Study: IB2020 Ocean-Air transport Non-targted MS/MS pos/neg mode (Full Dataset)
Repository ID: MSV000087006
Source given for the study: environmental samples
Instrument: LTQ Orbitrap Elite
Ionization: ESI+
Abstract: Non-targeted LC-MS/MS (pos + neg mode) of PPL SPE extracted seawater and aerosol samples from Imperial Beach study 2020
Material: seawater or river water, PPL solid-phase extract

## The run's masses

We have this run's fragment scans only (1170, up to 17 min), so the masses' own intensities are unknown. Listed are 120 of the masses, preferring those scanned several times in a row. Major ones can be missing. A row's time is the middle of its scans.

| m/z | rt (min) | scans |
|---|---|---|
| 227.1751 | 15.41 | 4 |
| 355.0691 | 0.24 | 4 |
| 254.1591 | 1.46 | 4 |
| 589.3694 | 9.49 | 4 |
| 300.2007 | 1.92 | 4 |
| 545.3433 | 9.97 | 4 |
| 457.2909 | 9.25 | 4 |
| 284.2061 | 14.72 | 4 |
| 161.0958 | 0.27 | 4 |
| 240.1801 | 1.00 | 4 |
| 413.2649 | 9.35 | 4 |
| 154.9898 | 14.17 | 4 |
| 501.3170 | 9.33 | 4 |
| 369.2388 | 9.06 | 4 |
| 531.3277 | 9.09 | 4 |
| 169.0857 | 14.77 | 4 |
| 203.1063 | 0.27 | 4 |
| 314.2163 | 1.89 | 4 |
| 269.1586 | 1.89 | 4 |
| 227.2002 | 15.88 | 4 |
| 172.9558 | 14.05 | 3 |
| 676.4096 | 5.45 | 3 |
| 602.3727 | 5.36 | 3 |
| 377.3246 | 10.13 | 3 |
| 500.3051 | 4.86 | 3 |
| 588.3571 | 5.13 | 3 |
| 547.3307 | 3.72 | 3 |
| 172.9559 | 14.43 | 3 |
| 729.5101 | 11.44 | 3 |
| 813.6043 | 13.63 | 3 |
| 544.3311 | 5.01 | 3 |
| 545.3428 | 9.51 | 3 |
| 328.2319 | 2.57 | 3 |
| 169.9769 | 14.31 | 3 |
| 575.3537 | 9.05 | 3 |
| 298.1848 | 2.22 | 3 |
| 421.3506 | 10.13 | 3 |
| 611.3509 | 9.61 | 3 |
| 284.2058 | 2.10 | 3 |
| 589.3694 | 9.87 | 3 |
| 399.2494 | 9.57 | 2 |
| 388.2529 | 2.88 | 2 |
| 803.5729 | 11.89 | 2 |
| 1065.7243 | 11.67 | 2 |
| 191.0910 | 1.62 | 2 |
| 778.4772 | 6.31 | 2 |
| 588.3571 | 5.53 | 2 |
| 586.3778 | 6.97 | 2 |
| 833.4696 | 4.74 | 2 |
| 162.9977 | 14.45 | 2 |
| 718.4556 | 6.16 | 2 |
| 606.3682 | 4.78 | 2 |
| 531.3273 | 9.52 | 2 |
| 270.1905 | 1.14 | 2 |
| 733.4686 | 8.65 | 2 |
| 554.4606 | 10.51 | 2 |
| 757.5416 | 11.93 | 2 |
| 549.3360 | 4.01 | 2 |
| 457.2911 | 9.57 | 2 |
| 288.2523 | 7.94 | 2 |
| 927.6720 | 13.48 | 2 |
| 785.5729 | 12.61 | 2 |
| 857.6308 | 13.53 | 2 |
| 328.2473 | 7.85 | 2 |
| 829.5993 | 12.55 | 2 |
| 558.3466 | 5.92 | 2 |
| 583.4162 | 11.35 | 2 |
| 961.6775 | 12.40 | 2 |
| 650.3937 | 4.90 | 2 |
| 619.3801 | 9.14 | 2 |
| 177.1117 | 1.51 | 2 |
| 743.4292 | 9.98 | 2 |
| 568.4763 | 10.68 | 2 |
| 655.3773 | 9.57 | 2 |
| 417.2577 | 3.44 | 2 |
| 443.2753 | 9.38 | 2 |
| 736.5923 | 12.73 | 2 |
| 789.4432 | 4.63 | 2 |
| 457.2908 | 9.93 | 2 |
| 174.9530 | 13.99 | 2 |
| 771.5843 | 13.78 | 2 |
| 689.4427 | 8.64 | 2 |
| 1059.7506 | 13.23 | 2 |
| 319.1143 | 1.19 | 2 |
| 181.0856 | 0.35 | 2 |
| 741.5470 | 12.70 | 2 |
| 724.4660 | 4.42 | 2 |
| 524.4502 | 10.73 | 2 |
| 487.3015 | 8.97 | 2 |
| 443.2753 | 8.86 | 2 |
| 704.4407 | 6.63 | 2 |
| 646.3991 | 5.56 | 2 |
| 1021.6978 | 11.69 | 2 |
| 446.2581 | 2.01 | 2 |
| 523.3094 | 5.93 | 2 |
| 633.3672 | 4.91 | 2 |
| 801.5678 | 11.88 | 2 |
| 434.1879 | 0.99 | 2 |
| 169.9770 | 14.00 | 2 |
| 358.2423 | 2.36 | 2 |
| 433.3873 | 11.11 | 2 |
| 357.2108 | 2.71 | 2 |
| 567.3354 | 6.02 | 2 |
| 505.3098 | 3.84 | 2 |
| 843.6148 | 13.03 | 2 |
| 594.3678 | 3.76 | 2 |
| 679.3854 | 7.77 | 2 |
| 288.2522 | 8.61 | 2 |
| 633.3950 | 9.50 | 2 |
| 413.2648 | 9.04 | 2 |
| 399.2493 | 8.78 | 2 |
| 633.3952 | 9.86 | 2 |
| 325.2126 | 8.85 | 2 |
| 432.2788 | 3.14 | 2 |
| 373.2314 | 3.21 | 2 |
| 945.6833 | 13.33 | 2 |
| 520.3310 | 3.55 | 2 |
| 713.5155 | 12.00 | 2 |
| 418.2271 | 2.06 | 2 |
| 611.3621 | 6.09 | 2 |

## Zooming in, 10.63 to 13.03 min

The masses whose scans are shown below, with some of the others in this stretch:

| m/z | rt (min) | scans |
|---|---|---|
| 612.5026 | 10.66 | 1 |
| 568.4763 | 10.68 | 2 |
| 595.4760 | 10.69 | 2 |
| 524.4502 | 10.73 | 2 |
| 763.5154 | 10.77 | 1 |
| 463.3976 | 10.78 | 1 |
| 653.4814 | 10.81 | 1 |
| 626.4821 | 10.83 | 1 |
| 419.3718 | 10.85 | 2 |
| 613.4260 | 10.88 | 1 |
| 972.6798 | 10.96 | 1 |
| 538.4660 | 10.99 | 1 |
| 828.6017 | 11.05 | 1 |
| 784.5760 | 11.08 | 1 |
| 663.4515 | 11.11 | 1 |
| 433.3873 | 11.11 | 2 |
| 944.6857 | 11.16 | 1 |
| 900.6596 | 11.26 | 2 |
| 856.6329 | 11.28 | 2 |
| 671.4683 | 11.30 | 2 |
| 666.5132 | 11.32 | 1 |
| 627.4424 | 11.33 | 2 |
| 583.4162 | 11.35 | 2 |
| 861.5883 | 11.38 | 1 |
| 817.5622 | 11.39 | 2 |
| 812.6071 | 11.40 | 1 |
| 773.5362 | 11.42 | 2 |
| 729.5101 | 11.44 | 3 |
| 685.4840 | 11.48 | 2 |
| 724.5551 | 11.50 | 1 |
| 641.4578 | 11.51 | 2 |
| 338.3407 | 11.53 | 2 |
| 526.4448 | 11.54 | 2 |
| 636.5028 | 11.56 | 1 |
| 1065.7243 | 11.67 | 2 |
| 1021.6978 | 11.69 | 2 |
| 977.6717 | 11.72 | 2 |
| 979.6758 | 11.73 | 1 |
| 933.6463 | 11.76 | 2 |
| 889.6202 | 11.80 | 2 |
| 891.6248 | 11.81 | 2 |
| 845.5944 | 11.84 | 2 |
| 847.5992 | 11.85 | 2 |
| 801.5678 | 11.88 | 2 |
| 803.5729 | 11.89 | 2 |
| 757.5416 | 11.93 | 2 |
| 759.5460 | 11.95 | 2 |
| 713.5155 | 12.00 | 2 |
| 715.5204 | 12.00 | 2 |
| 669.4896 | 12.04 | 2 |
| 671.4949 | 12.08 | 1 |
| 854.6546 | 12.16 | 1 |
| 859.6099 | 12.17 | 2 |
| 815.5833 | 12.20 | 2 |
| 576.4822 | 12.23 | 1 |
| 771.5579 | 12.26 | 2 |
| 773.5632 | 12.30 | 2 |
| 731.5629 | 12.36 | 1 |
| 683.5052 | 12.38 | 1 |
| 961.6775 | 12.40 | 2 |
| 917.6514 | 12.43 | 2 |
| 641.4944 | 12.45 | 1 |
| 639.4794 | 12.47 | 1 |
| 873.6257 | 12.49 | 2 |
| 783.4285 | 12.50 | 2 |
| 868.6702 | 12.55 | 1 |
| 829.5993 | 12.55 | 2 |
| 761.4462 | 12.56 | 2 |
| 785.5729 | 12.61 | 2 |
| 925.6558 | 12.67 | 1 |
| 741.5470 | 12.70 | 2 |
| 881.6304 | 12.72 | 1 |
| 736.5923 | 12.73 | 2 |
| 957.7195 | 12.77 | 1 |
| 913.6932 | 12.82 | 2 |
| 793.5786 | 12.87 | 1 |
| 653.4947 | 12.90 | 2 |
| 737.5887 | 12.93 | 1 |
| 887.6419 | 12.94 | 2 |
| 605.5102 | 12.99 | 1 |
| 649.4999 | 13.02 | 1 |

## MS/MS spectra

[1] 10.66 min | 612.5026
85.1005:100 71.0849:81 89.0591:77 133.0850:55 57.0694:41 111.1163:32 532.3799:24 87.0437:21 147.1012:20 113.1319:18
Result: Likely formula C32H66O9 ([M+NH4]+, ion C32H70NO9+). (p = 0.95). Class: Organooxygen compounds.
Ranked candidates for C32H66O9 [M+NH4]+: 0.16 CCCCCCCCCCCCCOCC(C)OCC(C)OCC(C)OCCOCCOCCOCCOCCO | 0.10 CCCCCCCCCCCCCOCCOCCOCCOCCOCCOCCOCCOCCOC(C)C | 0.06 CCCCCCCCCCCCCCCCOCCOCCOCCOCCOCCOCCOCCOCCO | 0.68 none of these
Assigned peaks: m/z 57.0694 C4H9+ | m/z 71.0849 C5H11+ | m/z 85.1005 C6H13+ | m/z 87.0437 C4H7O2+ | m/z 111.1163 C8H15+ | m/z 113.1319 C8H17+ | m/z 147.1012 C7H15O3+

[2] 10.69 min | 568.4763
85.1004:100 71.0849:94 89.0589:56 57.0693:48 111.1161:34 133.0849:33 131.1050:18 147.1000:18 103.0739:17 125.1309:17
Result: Likely formula C30H62O8 ([M+NH4]+, ion C30H66NO8+). (p = 0.95). Class: Organooxygen compounds.
Ranked candidates for C30H62O8 [M+NH4]+: 0.20 CCCCCCCCCCCCCOCC(C)OCC(C)OCC(C)OCCOCCOCCOCCO | 0.05 CCCCCCCCCCCCCOCCOCCOCCOCCOCCOCCOCCOC(C)C | 0.75 none of these
Assigned peaks: m/z 57.0693 C4H9+ | m/z 71.0849 C5H11+ | m/z 85.1004 C6H13+ | m/z 103.0739 C5H11O2+ | m/z 111.1161 C8H15+ | m/z 125.1309 C9H17+ | m/z 131.1050 C7H15O2+ | m/z 147.1000 C7H15O3+

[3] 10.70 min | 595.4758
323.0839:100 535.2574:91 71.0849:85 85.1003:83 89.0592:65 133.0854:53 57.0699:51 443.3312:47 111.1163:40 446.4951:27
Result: Ion formula probably C32H67O9+. (p = 0.81).
Assigned peaks: m/z 57.0699 C4H9+ | m/z 71.0849 C5H11+ | m/z 85.1003 C6H13+ | m/z 111.1163 C8H15+

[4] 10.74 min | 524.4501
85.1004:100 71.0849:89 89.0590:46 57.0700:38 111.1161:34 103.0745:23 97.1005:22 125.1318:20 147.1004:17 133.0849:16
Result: Likely formula C28H58O7 ([M+NH4]+, ion C28H62NO7+). (p = 0.94). Class: Organooxygen compounds.
Ranked candidates for C28H58O7 [M+NH4]+: 0.21 CCCCCCCCCCCCCOCC(C)OCC(C)OCC(C)OCCOCCOCCO | 0.79 none of these
Assigned peaks: m/z 57.0700 C4H9+ | m/z 71.0849 C5H11+ | m/z 85.1004 C6H13+ | m/z 97.1005 C7H13+ | m/z 103.0745 C5H11O2+ | m/z 111.1161 C8H15+ | m/z 125.1318 C9H17+ | m/z 147.1004 C7H15O3+

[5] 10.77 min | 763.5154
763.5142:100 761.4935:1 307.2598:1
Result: The ion is C38H76NaO13+. This ion alone may not settle the call.

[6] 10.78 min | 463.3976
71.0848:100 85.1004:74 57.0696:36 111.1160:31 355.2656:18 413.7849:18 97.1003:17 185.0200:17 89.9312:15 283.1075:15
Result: Ion formula probably C26H55O6+. (p = 0.63).
Ranked candidates for C26H54O6 [M+H]+: 0.20 CC(C)CCCCCCCCCCCCCCCOCC(O)COCC(CO)(CO)CO | 0.05 4-decoxy-3-decylhexane-1,2,3,5,6-pentol, CCCCCCCCCCOC(C(O)CO)C(O)(CCCCCCCCCC)C(O)CO | 0.75 none of these
Assigned peaks: m/z 57.0696 C4H9+ | m/z 71.0848 C5H11+ | m/z 85.1004 C6H13+ | m/z 97.1003 C7H13+ | m/z 111.1160 C8H15+

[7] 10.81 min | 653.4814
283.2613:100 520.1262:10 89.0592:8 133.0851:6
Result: Ion formula probably C37H66NO8+. The selected precursor is its M+1 isotope peak. (p = 0.57)

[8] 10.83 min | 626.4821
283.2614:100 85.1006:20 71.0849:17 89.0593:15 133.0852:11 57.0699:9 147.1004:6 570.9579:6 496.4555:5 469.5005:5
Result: Likely formula C32H64O10 ([M+NH4]+, ion C32H68NO10+). (p = 0.95).
Ranked candidates for C32H64O10 [M+NH4]+: 0.50 CCCCCCCCCCCCCCCC(=O)OCCOCCOCCOCCOCCOCCOCCOCCO | 0.50 none of these
Assigned peaks: m/z 57.0699 C4H9+ | m/z 71.0849 C5H11+ | m/z 85.1006 C6H13+ | m/z 89.0593 C4H9O2+ | m/z 133.0852 C6H13O3+ | m/z 147.1004 C7H15O3+ | m/z 283.2614 C18H35O2+

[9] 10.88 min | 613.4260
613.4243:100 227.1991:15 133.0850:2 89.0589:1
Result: Likely formula C32H62O9 ([M+Na]+, ion C32H62NaO9+). (p = 0.89). Class: Fatty Acyls. This ion alone may not settle the call.
Assigned peaks: m/z 227.1991 C14H27O2+ | m/z 613.4243 C32H62NaO9+ (precursor)

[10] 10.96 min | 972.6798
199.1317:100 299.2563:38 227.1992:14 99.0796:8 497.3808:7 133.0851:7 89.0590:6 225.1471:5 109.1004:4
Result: Fragments with one fitting formula: 133.0851 C6H13O3+, 99.0796 C6H11O+, 89.0590 C4H9O2+. No confident formula. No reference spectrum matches.

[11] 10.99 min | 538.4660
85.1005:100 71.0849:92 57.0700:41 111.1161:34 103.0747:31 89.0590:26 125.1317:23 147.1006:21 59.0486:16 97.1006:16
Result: Likely formula C29H60O7 ([M+NH4]+, ion C29H64NO7+). (p = 0.91). Class: Organooxygen compounds.
Ranked candidates for C29H60O7 [M+NH4]+: 0.25 CCCCCCCCCCCCCOCC(C)OCC(C)OCC(C)OCC(C)OCCOCCO | 0.04 CCCCCCCCCCCCCCOCC(C)OCC(C)OCC(C)OCCOCCOCCO | 0.03 CCCCCCCCCCCCCCCOCC(C)OCC(C)OCCOCCOCCOCCO | 0.68 none of these
Assigned peaks: m/z 57.0700 C4H9+ | m/z 59.0486 C3H7O+ | m/z 71.0849 C5H11+ | m/z 85.1005 C6H13+ | m/z 97.1006 C7H13+ | m/z 103.0747 C5H11O2+ | m/z 111.1161 C8H15+ | m/z 125.1317 C9H17+ | m/z 147.1006 C7H15O3+

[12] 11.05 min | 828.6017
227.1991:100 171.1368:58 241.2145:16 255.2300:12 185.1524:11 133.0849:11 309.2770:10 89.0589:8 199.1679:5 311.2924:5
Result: Likely CCCCCCCCCCCC(=O)OCCOCCOCCOCCOCCOCCOCCOCCOCCOCCOCCOC(=O)CCCCCCC or a close isomer (C42H82O14, [M+NH4]+). (p = 0.72).
Assigned peaks: m/z 89.0589 C4H9O2+ | m/z 133.0849 C6H13O3+ | m/z 171.1368 C10H19O2+ | m/z 185.1524 C11H21O2+ | m/z 199.1679 C12H23O2+ | m/z 227.1991 C14H27O2+ | m/z 241.2145 C15H29O2+ | m/z 255.2300 C16H31O2+ | m/z 309.2770 C20H37O2+ | m/z 311.2924 C20H39O2+

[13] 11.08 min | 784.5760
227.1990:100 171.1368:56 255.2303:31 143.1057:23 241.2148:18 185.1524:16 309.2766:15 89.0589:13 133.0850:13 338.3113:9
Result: Ion formula probably C40H82NO13+. (p = 0.58).
Assigned peaks: m/z 89.0589 C4H9O2+ | m/z 133.0850 C6H13O3+ | m/z 143.1057 C8H15O2+ | m/z 171.1368 C10H19O2+ | m/z 185.1524 C11H21O2+ | m/z 227.1990 C14H27O2+ | m/z 241.2148 C15H29O2+ | m/z 255.2303 C16H31O2+ | m/z 309.2766 C20H37O2+

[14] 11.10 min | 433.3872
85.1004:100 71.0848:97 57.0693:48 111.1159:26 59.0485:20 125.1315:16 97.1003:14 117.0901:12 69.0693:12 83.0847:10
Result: Likely formula C25H52O5 ([M+H]+, ion C25H53O5+). (p = 0.86). Class: Organooxygen compounds.
Ranked candidates for C25H52O5 [M+H]+: 0.16 CCCCCCCCCCCCCOCC(C)OCC(C)OCC(C)OCC(C)O (in silico) | 0.84 none of these
Assigned peaks: m/z 57.0693 C4H9+ | m/z 59.0485 C3H7O+ | m/z 69.0693 C5H9+ | m/z 71.0848 C5H11+ | m/z 83.0847 C6H11+ | m/z 85.1004 C6H13+ | m/z 97.1003 C7H13+ | m/z 111.1159 C8H15+ | m/z 117.0901 C6H13O2+ | m/z 125.1315 C9H17+

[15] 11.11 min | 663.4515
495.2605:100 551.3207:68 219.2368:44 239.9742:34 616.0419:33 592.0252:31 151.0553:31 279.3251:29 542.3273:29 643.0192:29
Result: The ion is C42H64O4P+. A better scan would help confirm this.

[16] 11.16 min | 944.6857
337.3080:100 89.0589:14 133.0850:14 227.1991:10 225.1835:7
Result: Fragments with one fitting formula: 133.0850 C6H13O3+, 89.0589 C4H9O2+. No confident formula. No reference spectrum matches.

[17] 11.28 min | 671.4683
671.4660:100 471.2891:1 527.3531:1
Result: Likely formula C35H68O10 ([M+Na]+, ion C35H68NaO10+). (p = 0.74).
Assigned peaks: m/z 471.2891 C23H44NaO8+ | m/z 527.3531 C27H52NaO8+ | m/z 671.4660 C35H68NaO10+ (precursor)

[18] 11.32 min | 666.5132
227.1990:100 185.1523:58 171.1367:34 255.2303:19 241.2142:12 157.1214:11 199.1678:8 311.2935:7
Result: Appears at about the same time as scan 17, and the two masses fit one molecule, C35H68O10, as [M+Na]+ there and [M+NH4]+ here. Tentatively CCCCCCCCCCCC(=O)OCCOCCOCCOCCOCCOCCOCCOC(=O)CCCCCCCC or a related isomer (C35H68O10, [M+NH4]+). (p = 0.52). Class: Fatty Acyls.
Ranked candidates for C35H68O10 [M+NH4]+: 0.37 CCCCCCCCCCCC(=O)OCCOCCOCCOCCOCCOCCOCCOC(=O)CCCCCCCC | 0.63 none of these
Assigned peaks: m/z 157.1214 C9H17O2+ | m/z 171.1367 C10H19O2+ | m/z 185.1523 C11H21O2+ | m/z 199.1678 C12H23O2+ | m/z 227.1990 C14H27O2+ | m/z 241.2142 C15H29O2+ | m/z 255.2303 C16H31O2+

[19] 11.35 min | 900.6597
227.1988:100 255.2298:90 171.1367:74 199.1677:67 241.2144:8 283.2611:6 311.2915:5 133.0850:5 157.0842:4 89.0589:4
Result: Likely formula C46H90O15 ([M+NH4]+, ion C46H94NO15+). (p = 0.93).
Ranked candidates for C46H90O15 [M+NH4]+: 0.48 CCCCCCCCCCCC(=O)OCCOCCOCCOCCOCCOCCOCCOCCOCCOCCOCCOCCOC(=O)CCCCCCCCC | 0.08 CCCCCCCCCCCCCC(=O)OCCOCCOCCOCCOCCOCCOCCOCCOCCOCCOCCOCCOC(=O)CCCCCCC (in silico) | 0.44 none of these
Assigned peaks: m/z 89.0589 C4H9O2+ | m/z 133.0850 C6H13O3+ | m/z 157.0842 C8H13O3+ | m/z 171.1367 C10H19O2+ | m/z 199.1677 C12H23O2+ | m/z 227.1988 C14H27O2+ | m/z 241.2144 C15H29O2+ | m/z 255.2298 C16H31O2+ | m/z 283.2611 C18H35O2+ | m/z 311.2915 C20H39O2+

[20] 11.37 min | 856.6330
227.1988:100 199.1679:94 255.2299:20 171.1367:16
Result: Likely formula C44H86O14 ([M+NH4]+, ion C44H90NO14+). (p = 0.95).
Ranked candidates for C44H86O14 [M+NH4]+: 0.25 CCCCCCCCCCCC(=O)OCCOCCOCCOCCOCCOCCOCCOCCOCCOCCOCCOC(=O)CCCCCCCCC | 0.16 CCCCCCCCCCCCCC(=O)OCCOCCOCCOCCOCCOCCOCCOCCOCCOCCOCCOC(=O)CCCCCCC (in silico) | 0.59 none of these
Assigned peaks: m/z 171.1367 C10H19O2+ | m/z 199.1679 C12H23O2+ | m/z 227.1988 C14H27O2+ | m/z 255.2299 C16H31O2+

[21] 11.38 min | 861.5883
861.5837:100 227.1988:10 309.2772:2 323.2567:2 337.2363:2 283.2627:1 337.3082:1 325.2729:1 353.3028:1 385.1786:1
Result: Likely formula C44H86O14 ([M+Na]+, ion C44H86NaO14+). This ion alone may not settle the call. (p = 0.92).
Assigned peaks: m/z 227.1988 C14H27O2+ | m/z 309.2772 C20H37O2+ | m/z 323.2567 C20H35O3+ | m/z 337.3082 C22H41O2+ | m/z 353.3028 C22H41O3+ | m/z 861.5837 C44H86NaO14+ (precursor)

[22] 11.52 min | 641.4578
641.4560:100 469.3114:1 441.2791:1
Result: Likely formula C34H66O9 ([M+Na]+, ion C34H66NaO9+). (p = 0.83).
Ranked candidates for C34H66O9 [M+Na]+: 0.43 CCCCCCCCCCCC(=O)OCCOCCOCCOCCOCCOCCOC(=O)CCCCCCCCC | 0.57 none of these
Assigned peaks: m/z 441.2791 C22H42NaO7+ | m/z 469.3114 C24H46NaO7+ | m/z 641.4560 C34H66NaO9+ (precursor)

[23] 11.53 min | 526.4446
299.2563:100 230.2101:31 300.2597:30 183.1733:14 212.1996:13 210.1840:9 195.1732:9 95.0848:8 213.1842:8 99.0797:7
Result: Ion formula probably C31H60NO5+. (p = 0.79).
Assigned peaks: m/z 95.0848 C7H11+ | m/z 99.0797 C6H11O+ | m/z 183.1733 C12H23O+ | m/z 195.1732 C13H23O+ | m/z 210.1840 C13H24NO+ | m/z 212.1996 C13H26NO+ | m/z 213.1842 C13H25O2+ | m/z 230.2101 C13H28NO2+ | m/z 299.2563 C18H35O3+

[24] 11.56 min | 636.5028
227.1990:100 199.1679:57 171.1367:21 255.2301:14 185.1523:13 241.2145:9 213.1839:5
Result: Elutes with scan 22, and the two masses fit one molecule, C34H66O9, as [M+Na]+ there and [M+NH4]+ here. Likely CCCCCCCCCCCC(=O)OCCOCCOCCOCCOCCOCCOC(=O)CCCCCCCCC or a close isomer (C34H66O9, [M+NH4]+). (p = 0.71).
Assigned peaks: m/z 171.1367 C10H19O2+ | m/z 185.1523 C11H21O2+ | m/z 199.1679 C12H23O2+ | m/z 213.1839 C13H25O2+ | m/z 227.1990 C14H27O2+ | m/z 241.2145 C15H29O2+ | m/z 255.2301 C16H31O2+

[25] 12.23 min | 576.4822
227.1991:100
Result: Ion formula probably C32H66NO7+. A better scan would help confirm this. (p = 0.72).
Assigned peaks: m/z 227.1991 C14H27O2+

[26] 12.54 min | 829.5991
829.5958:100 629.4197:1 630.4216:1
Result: Likely formula C44H86O12 ([M+Na]+, ion C44H86NaO12+). (p = 0.87). Class: Glycerolipids. This ion alone may not settle the call.
Assigned peaks: m/z 629.4197 C32H62NaO10+ | m/z 829.5958 C44H86NaO12+ (precursor)

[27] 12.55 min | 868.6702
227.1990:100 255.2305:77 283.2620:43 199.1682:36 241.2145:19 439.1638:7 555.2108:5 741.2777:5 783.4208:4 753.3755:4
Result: Likely formula C46H90O13 ([M+NH4]+, ion C46H94NO13+). (p = 0.87). Class: Glycerolipids.
Ranked candidates for C46H90O13 [M+NH4]+: 0.22 CCCCCCCCCCCCCC(=O)OCCOCCOCCOCCOCCOCCOCCOCCOCCOCCOC(=O)CCCCCCCCCCC (in silico) | 0.78 none of these
Assigned peaks: m/z 199.1682 C12H23O2+ | m/z 227.1990 C14H27O2+ | m/z 241.2145 C15H29O2+ | m/z 255.2305 C16H31O2+ | m/z 283.2620 C18H35O2+

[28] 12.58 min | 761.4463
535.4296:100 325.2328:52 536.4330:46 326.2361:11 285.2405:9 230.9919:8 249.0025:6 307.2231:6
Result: A weak lead: SQDG 28:0, C37H70O12S, [M+Na]+. (p = 0.69).
Assigned peaks: m/z 230.9919 C6H8NaO6S+ | m/z 249.0025 C6H10NaO7S+ | m/z 285.2405 C17H33O3+ | m/z 307.2231 C17H32NaO3+ | m/z 325.2328 C17H34NaO4+ | m/z 535.4296 C31H60NaO5+

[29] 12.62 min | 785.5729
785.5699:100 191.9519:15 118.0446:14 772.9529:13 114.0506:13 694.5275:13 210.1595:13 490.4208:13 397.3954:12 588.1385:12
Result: The ion is C42H82NaO11+. This ion alone may not settle the call.

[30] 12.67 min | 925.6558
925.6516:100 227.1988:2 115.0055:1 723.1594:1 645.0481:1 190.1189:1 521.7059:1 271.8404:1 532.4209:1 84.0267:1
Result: Ion formula probably C60H85N4O4+. This ion alone may not settle the call.

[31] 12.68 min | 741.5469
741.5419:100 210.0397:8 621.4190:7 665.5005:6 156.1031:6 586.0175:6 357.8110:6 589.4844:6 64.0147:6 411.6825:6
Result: Ion formula probably C40H78NaO10+. This ion alone may not settle the call.

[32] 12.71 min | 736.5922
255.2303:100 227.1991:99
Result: Likely formula C40H78O10 ([M+NH4]+, ion C40H82NO10+). (p = 0.84). Class: Glycerolipids. A better scan would help confirm this.
Ranked candidates for C40H78O10 [M+NH4]+: 0.15 CCCCCCCCCCCCCC(=O)OCCOCCOCCOCCOCCOCCOCCOC(=O)CCCCCCCCCCC (in silico) | 0.85 none of these
Assigned peaks: m/z 227.1991 C14H27O2+ | m/z 255.2303 C16H31O2+

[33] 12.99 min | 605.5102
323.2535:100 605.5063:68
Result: Ion formula probably C36H70NaO5+. A better scan would help confirm this. (p = 0.79).
Assigned peaks: m/z 323.2535 C18H36NaO3+ | m/z 605.5063 C36H70NaO5+ (precursor)

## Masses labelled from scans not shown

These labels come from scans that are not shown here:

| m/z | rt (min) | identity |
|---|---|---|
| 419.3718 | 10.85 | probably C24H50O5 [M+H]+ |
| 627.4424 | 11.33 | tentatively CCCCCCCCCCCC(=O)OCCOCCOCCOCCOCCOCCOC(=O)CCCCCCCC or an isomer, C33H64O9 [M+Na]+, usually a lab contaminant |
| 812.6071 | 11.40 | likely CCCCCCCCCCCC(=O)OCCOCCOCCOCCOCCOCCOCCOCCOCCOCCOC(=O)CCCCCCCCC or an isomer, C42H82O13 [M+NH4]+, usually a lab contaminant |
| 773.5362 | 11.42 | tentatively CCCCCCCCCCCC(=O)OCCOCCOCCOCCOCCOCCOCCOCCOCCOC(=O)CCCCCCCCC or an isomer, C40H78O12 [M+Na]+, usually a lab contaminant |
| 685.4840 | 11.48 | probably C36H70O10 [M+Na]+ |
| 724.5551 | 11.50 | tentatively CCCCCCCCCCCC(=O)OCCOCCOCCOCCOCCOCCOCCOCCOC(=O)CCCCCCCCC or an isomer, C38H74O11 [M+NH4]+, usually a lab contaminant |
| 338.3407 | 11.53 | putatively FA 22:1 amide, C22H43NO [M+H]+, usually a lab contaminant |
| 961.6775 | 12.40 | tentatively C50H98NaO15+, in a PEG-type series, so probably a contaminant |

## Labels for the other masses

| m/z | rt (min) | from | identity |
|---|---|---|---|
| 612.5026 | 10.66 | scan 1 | probably C32H66O9 [M+NH4]+ |
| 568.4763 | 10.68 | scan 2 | probably C30H62O8 [M+NH4]+ |
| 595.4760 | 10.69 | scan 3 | tentatively C32H67O9+ |
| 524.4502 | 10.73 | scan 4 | probably C28H58O7 [M+NH4]+ |
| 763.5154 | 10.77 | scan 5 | probably C38H76NaO13+ |
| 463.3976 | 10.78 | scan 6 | tentatively C26H55O6+ |
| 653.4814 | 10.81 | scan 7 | perhaps an isotope peak of C37H66NO8+ |
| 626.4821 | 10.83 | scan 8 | probably C32H64O10 [M+NH4]+ |
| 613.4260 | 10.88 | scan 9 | probably C32H62O9 [M+Na]+ |
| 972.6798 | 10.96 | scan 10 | no label |
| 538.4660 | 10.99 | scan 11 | probably C29H60O7 [M+NH4]+ |
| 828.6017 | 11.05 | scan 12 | likely CCCCCCCCCCCC(=O)OCCOCCOCCOCCOCCOCCOCCOCCOCCOCCOCCOC(=O)CCCCCCC or an isomer, C42H82O14 [M+NH4]+, usually a lab contaminant |
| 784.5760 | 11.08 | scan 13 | tentatively C40H82NO13+ |
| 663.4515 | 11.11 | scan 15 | probably C42H64O4P+ |
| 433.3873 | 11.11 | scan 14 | probably C25H52O5 [M+H]+ |
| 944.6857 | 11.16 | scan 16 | no label |
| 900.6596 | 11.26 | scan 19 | probably C46H90O15 [M+NH4]+ |
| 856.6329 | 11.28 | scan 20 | probably C44H86O14 [M+NH4]+ |
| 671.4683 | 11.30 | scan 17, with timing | probably [M+Na]+ of the molecule that gives 666.5132 (C35H68O10), usually a lab contaminant |
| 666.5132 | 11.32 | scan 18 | tentatively CCCCCCCCCCCC(=O)OCCOCCOCCOCCOCCOCCOCCOC(=O)CCCCCCCC or an isomer, C35H68O10 [M+NH4]+, usually a lab contaminant |
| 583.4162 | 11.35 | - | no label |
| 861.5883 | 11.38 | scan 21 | probably C44H86O14 [M+Na]+ |
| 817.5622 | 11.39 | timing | probably [M+Na]+ of the molecule that gives 812.6071 (C42H82O13), usually a lab contaminant |
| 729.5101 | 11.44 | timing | probably [M+Na]+ of the molecule that gives 724.5551 (C38H74O11), usually a lab contaminant |
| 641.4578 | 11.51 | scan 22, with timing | probably [M+Na]+ of the molecule that gives 636.5028 (C34H66O9), usually a lab contaminant |
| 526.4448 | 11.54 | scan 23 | tentatively C31H60NO5+ |
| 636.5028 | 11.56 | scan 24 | likely CCCCCCCCCCCC(=O)OCCOCCOCCOCCOCCOCCOC(=O)CCCCCCCCC or an isomer, C34H66O9 [M+NH4]+, usually a lab contaminant |
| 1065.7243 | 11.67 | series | probably an ethoxylated polymer, in a series with steps of C2H4O |
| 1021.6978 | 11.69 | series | probably an ethoxylated polymer, in a series with steps of C2H4O |
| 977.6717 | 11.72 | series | probably an ethoxylated polymer, in a series with steps of C2H4O |
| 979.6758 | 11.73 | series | probably an ethoxylated polymer, in a series with steps of C2H4O |
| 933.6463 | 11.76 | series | probably an ethoxylated polymer, in a series with steps of C2H4O |
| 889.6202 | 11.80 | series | probably an ethoxylated polymer, in a series with steps of C2H4O |
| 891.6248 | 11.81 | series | probably an ethoxylated polymer, in a series with steps of C2H4O |
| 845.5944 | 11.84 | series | probably an ethoxylated polymer, in a series with steps of C2H4O |
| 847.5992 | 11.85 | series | probably an ethoxylated polymer, in a series with steps of C2H4O |
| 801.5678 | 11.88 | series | probably an ethoxylated polymer, in a series with steps of C2H4O |
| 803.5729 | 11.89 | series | probably an ethoxylated polymer, in a series with steps of C2H4O |
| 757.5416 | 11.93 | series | probably an ethoxylated polymer, in a series with steps of C2H4O |
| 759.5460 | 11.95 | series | probably an ethoxylated polymer, in a series with steps of C2H4O |
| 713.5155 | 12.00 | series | probably an ethoxylated polymer, in a series with steps of C2H4O |
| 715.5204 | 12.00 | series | probably an ethoxylated polymer, in a series with steps of C2H4O |
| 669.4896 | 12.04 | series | probably an ethoxylated polymer, in a series with steps of C2H4O |
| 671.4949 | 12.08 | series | probably an ethoxylated polymer, in a series with steps of C2H4O |
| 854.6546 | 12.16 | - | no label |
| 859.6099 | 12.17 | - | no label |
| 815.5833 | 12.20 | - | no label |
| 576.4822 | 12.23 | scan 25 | tentatively C32H66NO7+ |
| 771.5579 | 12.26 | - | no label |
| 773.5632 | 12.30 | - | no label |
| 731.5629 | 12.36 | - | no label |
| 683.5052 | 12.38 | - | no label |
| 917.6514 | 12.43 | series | probably an ethoxylated polymer, in a series with steps of C2H4O |
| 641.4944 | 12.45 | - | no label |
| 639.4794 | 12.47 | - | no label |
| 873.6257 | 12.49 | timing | probably [M+Na]+ of the molecule that gives 868.6702 (C46H90O13) |
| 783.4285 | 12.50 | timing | probably [M+2Na-H]+ of the molecule that gives 761.4462 (tentatively SQDG 28:0) |
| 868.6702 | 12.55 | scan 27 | probably C46H90O13 [M+NH4]+ |
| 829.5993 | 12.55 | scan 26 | probably C44H86O12 [M+Na]+, in a PEG-type series, so probably a contaminant |
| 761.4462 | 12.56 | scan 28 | tentatively SQDG 28:0, C37H70O12S [M+Na]+ |
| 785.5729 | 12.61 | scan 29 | probably C42H82NaO11+, in a PEG-type series, so probably a contaminant |
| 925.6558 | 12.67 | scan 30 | tentatively C60H85N4O4+ |
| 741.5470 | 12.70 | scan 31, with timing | probably [M+Na]+ of the molecule that gives 736.5923 (C40H78O10) |
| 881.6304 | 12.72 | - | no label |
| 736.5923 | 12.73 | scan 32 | probably C40H78O10 [M+NH4]+ |
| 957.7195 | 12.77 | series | probably an ethoxylated polymer, in a series with steps of C2H4O |
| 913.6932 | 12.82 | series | probably an ethoxylated polymer, in a series with steps of C2H4O |
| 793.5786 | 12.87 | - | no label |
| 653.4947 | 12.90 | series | probably an ethoxylated polymer, in a series with steps of C2H4O |
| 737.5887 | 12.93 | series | probably an ethoxylated polymer, in a series with steps of C2H4O |
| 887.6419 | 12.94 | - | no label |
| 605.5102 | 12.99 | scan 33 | tentatively C36H70NaO5+ |
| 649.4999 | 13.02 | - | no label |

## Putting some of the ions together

- At 11.32 min, 2 masses probably come from one molecule, tentatively CCCCCCCCCCCC(=O)OCCOCCOCCOCCOCCOCCOCCOC(=O)CCCCCCCC or an isomer (C35H68O10), usually a lab contaminant: 666.5132 [M+NH4]+ and 671.4683 [M+Na]+.
- At 11.40 min, 2 masses probably come from one molecule, likely CCCCCCCCCCCC(=O)OCCOCCOCCOCCOCCOCCOCCOCCOCCOCCOC(=O)CCCCCCCCC or an isomer (C42H82O13), usually a lab contaminant: 812.6071 [M+NH4]+ and 817.5622 [M+Na]+.
- At 11.50 min, 2 masses probably come from one molecule, tentatively CCCCCCCCCCCC(=O)OCCOCCOCCOCCOCCOCCOCCOCCOC(=O)CCCCCCCCC or an isomer (C38H74O11), usually a lab contaminant: 724.5551 [M+NH4]+ and 729.5101 [M+Na]+.
- At 11.56 min, 2 masses probably come from one molecule, likely CCCCCCCCCCCC(=O)OCCOCCOCCOCCOCCOCCOC(=O)CCCCCCCCC or an isomer (C34H66O9), usually a lab contaminant: 636.5028 [M+NH4]+ and 641.4578 [M+Na]+.
- At 12.55 min, 2 masses probably come from one molecule, C46H90O13: 868.6702 [M+NH4]+ and 873.6257 [M+Na]+.
- At 12.56 min, 2 masses probably come from one molecule, tentatively SQDG 28:0 (C37H70O12S): 761.4462 [M+Na]+ and 783.4285 [M+2Na-H]+.
- At 12.73 min, 2 masses probably come from one molecule, C40H78O10: 736.5923 [M+NH4]+ and 741.5470 [M+Na]+.